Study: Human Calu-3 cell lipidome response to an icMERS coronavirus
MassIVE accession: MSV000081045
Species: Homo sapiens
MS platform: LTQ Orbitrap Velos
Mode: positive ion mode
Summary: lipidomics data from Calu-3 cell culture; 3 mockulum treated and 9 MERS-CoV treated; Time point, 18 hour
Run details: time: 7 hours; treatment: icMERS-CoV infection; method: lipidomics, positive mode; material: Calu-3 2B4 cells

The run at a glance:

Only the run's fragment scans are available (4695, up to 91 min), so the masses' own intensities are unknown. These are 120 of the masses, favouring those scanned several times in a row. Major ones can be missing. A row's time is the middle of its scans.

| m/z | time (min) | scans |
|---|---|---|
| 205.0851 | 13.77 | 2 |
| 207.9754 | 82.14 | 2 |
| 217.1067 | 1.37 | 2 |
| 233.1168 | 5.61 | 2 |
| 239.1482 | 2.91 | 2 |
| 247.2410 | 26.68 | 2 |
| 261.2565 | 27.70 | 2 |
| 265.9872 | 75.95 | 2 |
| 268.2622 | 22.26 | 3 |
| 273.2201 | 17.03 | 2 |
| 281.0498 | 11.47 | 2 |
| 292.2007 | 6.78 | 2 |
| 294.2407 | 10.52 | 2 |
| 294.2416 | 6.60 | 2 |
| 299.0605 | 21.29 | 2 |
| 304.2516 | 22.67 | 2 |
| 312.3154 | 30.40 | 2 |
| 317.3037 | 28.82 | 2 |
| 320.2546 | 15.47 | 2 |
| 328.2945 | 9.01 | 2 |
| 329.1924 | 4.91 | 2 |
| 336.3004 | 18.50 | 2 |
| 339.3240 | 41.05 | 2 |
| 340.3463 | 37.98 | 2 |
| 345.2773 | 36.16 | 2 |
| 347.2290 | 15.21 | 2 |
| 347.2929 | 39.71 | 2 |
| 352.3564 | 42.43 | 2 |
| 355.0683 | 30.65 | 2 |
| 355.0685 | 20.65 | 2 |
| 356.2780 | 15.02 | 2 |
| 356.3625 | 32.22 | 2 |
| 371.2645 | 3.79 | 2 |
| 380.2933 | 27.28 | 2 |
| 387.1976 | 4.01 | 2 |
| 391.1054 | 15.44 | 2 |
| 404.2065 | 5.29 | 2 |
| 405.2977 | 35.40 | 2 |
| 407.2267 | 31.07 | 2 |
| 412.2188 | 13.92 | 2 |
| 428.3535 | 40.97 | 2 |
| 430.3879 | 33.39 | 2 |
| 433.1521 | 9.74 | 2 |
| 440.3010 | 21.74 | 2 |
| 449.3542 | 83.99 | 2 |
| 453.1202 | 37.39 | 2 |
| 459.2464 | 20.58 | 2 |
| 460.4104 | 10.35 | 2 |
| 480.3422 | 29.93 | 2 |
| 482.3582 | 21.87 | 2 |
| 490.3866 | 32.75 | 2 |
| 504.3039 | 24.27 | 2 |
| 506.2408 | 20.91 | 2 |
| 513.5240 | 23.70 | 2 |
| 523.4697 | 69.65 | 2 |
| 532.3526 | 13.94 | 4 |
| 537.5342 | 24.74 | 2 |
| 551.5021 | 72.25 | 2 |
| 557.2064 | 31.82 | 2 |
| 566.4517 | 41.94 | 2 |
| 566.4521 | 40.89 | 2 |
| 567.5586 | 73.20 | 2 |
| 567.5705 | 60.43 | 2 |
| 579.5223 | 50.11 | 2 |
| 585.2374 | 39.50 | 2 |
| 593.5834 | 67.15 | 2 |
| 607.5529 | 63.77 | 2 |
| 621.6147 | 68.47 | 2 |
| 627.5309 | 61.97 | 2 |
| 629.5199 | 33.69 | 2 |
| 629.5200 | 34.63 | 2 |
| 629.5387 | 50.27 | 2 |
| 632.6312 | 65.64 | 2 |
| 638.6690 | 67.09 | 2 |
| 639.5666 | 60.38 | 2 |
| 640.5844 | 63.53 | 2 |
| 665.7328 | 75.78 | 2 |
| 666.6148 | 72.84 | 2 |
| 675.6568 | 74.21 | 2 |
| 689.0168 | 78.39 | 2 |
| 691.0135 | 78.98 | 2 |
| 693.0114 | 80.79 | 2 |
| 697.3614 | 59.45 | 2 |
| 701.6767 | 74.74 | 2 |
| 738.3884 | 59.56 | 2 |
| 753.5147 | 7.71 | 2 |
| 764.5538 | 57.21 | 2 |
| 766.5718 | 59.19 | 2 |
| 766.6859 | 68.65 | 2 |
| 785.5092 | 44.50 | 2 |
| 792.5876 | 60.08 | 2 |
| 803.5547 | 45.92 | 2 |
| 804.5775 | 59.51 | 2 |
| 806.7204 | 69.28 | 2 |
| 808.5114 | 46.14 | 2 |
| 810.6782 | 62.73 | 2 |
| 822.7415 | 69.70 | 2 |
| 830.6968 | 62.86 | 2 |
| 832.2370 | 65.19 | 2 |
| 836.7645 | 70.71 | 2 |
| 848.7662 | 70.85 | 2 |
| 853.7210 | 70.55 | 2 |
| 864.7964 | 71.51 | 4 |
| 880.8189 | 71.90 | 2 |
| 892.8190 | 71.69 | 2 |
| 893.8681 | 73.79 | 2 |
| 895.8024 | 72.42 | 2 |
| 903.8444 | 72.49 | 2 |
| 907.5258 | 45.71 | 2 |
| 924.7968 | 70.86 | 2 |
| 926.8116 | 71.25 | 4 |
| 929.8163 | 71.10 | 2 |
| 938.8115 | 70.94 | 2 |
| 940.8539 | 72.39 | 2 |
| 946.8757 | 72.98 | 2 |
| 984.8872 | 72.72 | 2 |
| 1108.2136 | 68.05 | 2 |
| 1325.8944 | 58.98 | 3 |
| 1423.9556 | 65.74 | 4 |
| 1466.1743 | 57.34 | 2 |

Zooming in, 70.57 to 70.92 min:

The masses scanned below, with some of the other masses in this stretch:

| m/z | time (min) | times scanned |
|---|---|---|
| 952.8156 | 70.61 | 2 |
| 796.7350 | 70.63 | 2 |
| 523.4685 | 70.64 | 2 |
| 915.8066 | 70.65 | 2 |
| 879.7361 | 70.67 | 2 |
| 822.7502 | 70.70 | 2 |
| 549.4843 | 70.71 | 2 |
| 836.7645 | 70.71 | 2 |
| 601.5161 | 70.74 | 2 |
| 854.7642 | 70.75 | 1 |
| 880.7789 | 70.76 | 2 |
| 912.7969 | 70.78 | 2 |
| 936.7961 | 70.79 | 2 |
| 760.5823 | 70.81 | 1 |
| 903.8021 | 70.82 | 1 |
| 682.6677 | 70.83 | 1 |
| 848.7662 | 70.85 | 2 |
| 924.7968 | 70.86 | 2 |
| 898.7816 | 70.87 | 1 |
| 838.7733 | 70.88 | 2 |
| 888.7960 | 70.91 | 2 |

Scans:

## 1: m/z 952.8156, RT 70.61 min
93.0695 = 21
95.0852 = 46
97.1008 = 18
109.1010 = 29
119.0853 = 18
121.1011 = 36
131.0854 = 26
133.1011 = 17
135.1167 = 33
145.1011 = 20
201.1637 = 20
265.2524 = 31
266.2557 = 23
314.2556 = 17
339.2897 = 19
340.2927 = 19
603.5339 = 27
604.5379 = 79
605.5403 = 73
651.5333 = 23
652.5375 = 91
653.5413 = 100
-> Tentative composition C61H108NO6+. The selected precursor is its M+2 isotope peak.

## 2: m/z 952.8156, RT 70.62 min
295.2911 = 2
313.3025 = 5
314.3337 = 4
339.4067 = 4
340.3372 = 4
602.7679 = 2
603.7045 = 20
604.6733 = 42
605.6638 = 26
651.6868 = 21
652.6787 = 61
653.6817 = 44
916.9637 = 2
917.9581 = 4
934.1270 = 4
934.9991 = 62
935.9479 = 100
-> Tentative composition C61H108NO6+. The selected precursor is its M+2 isotope peak.

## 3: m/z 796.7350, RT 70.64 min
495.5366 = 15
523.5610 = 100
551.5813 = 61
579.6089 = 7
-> Tentative composition C49H98NO6+. A better scan would help confirm this.

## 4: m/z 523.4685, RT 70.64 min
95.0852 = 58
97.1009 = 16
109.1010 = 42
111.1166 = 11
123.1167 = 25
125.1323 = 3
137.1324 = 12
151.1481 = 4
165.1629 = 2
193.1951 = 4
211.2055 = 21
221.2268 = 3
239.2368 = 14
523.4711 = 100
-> Tentative composition C33H63O4+.
Peaks:
523.4711: C33H63O4+ (precursor)
239.2368: C16H31O+
221.2268: C16H29+
211.2055: C14H27O+
193.1951: C14H25+
151.1481: C11H19+
137.1324: C10H17+
125.1323: C9H17+
123.1167: C9H15+
111.1166: C8H15+
109.1010: C8H13+
97.1009: C7H13+
95.0852: C7H11+

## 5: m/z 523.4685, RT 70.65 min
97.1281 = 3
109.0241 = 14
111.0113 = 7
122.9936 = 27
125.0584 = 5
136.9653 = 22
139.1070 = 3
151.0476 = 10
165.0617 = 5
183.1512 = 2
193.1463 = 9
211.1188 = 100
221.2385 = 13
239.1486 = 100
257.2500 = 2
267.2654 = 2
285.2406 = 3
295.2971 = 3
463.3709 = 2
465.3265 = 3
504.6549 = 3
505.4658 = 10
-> The ion is C33H63O4+. A better scan would help confirm this.

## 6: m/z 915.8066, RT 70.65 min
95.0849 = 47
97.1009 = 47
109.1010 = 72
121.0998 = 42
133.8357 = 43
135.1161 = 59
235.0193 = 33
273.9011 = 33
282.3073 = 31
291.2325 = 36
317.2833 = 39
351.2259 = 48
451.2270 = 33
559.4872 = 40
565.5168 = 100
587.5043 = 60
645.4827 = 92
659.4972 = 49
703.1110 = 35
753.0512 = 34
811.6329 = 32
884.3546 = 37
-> Tentative composition C57H107N2O6+. This ion alone may not settle the call.

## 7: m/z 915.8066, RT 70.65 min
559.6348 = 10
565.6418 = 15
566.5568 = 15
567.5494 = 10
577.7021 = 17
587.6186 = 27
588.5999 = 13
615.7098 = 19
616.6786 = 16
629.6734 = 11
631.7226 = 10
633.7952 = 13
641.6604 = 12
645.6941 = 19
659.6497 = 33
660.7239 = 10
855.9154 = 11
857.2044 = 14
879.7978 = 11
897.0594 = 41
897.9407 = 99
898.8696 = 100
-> Tentative composition C57H107N2O6+. This ion alone may not settle the call.

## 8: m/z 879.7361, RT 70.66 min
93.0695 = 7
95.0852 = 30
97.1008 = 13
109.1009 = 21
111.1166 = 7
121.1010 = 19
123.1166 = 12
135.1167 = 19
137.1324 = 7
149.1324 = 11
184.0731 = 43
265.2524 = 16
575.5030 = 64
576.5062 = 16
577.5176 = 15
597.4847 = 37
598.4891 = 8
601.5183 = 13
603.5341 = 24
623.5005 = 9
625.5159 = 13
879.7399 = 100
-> By mass alone: 149.1324 C11H17+, 137.1324 C10H17+, 135.1167 C10H15+, 123.1166 C9H15+, 121.1010 C9H13+, 111.1166 C8H15+, 109.1009 C8H13+, 97.1008 C7H13+, 95.0852 C7H11+, 93.0695 C7H9+. No formula scored well. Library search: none. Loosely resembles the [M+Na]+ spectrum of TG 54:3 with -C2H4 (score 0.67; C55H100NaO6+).

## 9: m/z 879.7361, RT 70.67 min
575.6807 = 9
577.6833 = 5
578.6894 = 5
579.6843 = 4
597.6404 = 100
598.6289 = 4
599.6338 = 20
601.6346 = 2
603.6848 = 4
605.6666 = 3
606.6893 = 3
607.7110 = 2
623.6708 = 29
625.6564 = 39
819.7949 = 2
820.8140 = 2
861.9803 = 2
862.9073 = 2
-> The ion is C55H100NaO6+. A better scan would help confirm this.

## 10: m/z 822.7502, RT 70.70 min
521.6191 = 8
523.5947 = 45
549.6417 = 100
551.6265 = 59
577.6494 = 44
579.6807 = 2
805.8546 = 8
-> The ion is C51H100NO6+. A better scan would help confirm this.

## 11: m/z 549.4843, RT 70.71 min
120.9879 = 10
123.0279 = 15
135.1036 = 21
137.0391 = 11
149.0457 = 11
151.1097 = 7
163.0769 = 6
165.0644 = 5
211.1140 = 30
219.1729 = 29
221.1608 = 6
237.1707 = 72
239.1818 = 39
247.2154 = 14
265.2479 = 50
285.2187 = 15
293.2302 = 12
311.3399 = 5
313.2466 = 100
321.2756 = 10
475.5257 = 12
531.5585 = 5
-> The ion is C35H65O4+. A better scan would help confirm this.

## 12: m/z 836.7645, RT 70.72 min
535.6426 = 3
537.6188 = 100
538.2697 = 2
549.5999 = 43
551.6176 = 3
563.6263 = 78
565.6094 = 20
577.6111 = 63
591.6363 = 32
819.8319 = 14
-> Tentative composition C52H102NO6+. A better scan would help confirm this.

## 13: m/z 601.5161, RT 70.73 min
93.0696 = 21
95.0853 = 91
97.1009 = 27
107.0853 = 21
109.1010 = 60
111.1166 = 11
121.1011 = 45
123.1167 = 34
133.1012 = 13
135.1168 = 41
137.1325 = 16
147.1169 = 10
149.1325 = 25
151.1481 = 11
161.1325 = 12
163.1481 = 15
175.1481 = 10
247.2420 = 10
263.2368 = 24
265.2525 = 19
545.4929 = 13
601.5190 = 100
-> Likely formula C39H70O5 ([M+H-H2O]+, ion C39H69O4+).
Peaks:
601.5190: C39H69O4+ (precursor)
545.4929: C36H65O3+ loss of C3H4O
265.2525: C18H33O+
263.2368: C18H31O+
247.2420: C18H31+
175.1481: C13H19+
163.1481: C12H19+
161.1325: C12H17+
151.1481: C11H19+
149.1325: C11H17+
147.1169: C11H15+
137.1325: C10H17+
135.1168: C10H15+
133.1012: C10H13+
123.1167: C9H15+
121.1011: C9H13+
111.1166: C8H15+
109.1010: C8H13+
107.0853: C8H11+
97.1009: C7H13+
95.0853: C7H11+
93.0696: C7H9+

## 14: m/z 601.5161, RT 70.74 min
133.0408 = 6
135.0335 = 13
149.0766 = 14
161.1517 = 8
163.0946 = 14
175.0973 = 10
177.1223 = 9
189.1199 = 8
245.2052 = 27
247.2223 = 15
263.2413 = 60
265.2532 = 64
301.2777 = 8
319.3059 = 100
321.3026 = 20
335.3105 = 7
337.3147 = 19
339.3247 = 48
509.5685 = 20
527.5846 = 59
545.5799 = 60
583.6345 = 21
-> Tentative composition C39H69O4+. Much of the strong signal is not assigned to this ion.

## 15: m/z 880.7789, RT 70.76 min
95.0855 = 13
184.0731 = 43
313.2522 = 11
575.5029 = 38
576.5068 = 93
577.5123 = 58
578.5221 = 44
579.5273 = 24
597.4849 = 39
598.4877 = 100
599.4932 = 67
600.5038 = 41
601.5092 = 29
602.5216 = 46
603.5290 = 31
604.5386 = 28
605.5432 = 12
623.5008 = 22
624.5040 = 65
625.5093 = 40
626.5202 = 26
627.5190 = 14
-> By mass alone: 95.0855 C7H11+. No formula scored well. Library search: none.

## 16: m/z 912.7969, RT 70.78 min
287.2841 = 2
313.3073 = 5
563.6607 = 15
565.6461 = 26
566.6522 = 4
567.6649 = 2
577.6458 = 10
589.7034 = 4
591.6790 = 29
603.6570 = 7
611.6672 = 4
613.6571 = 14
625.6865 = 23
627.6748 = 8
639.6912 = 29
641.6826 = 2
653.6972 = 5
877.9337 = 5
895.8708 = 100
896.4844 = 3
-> Tentative composition C58H106NO6+.

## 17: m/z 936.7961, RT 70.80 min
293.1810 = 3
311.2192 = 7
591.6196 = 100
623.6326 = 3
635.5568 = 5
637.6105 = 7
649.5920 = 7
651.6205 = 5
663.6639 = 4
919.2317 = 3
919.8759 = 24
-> Tentative composition C60H106NO6+.

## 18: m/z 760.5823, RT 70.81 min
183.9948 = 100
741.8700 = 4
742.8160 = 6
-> Likely the lipid PC 34:1 (C42H82NO8P, [M+H]+).

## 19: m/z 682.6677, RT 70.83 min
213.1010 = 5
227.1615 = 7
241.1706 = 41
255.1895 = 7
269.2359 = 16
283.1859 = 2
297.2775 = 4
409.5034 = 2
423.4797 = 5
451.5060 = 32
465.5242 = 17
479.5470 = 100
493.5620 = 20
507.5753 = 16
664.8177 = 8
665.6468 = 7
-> Tentative composition C43H88NO4+. A better scan would help confirm this.

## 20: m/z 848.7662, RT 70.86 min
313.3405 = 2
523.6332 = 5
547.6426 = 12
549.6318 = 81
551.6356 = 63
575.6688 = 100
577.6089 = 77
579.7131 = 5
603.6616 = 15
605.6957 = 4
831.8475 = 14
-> Tentative composition C53H102NO6+.

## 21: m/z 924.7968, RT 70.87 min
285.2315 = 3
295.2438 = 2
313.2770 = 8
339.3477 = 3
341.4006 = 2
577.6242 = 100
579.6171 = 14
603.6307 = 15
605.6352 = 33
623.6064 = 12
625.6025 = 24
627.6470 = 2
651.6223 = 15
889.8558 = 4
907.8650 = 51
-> Tentative composition C59H106NO6+.

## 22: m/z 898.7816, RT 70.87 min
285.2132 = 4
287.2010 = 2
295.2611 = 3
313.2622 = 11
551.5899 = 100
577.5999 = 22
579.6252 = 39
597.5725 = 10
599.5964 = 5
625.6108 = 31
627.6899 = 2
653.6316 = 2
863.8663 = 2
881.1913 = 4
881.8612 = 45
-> Tentative composition C57H104NO6+.

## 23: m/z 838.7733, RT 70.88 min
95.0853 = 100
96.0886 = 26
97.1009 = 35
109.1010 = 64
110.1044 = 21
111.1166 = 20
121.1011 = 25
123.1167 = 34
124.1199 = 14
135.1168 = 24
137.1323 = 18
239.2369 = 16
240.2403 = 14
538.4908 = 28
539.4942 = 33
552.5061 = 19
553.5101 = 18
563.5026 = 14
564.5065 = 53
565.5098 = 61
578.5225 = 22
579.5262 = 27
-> By mass alone: 137.1323 C10H17+, 135.1168 C10H15+, 123.1167 C9H15+, 121.1011 C9H13+, 111.1166 C8H15+, 109.1010 C8H13+, 97.1009 C7H13+, 95.0853 C7H11+. No formula scored well. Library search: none.

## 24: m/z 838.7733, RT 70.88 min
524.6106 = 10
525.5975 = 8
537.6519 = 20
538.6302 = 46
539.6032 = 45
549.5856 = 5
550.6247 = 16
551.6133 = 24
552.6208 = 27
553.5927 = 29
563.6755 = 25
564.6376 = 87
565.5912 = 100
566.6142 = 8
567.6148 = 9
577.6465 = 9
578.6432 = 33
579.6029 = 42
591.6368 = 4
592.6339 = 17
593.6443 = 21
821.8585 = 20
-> Tentative composition C52H102NO6+. The selected precursor is its M+2 isotope peak.

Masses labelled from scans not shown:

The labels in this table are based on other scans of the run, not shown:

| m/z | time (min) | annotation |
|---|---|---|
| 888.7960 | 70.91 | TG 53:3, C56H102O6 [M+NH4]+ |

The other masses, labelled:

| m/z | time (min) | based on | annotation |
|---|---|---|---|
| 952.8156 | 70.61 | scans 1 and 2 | perhaps an isotope peak of C61H108NO6+ |
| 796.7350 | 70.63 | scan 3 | tentatively C49H98NO6+ |
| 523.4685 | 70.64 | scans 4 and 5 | tentatively C33H63O4+ |
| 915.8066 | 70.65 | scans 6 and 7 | tentatively C57H107N2O6+ |
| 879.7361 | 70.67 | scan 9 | probably C55H100NaO6+ |
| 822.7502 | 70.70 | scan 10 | probably C51H100NO6+ |
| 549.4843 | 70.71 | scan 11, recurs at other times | probably C35H65O4+ (perhaps background, or a peak's tail) |
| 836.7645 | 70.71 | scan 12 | tentatively C52H102NO6+ |
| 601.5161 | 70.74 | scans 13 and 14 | probably C39H70O5 [M+H-H2O]+ |
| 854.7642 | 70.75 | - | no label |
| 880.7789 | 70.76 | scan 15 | no label |
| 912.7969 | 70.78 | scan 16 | tentatively C58H106NO6+ |
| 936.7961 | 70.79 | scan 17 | tentatively C60H106NO6+ |
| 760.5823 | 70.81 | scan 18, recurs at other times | likely PC 34:1, C42H82NO8P [M+H]+ (perhaps background, or a peak's tail) |
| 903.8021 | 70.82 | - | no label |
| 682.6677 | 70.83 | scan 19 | tentatively C43H88NO4+ |
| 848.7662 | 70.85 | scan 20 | tentatively C53H102NO6+ |
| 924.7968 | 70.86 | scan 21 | tentatively C59H106NO6+ |
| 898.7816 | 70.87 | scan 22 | tentatively C57H104NO6+ |
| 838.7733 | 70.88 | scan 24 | perhaps an isotope peak of C52H102NO6+ |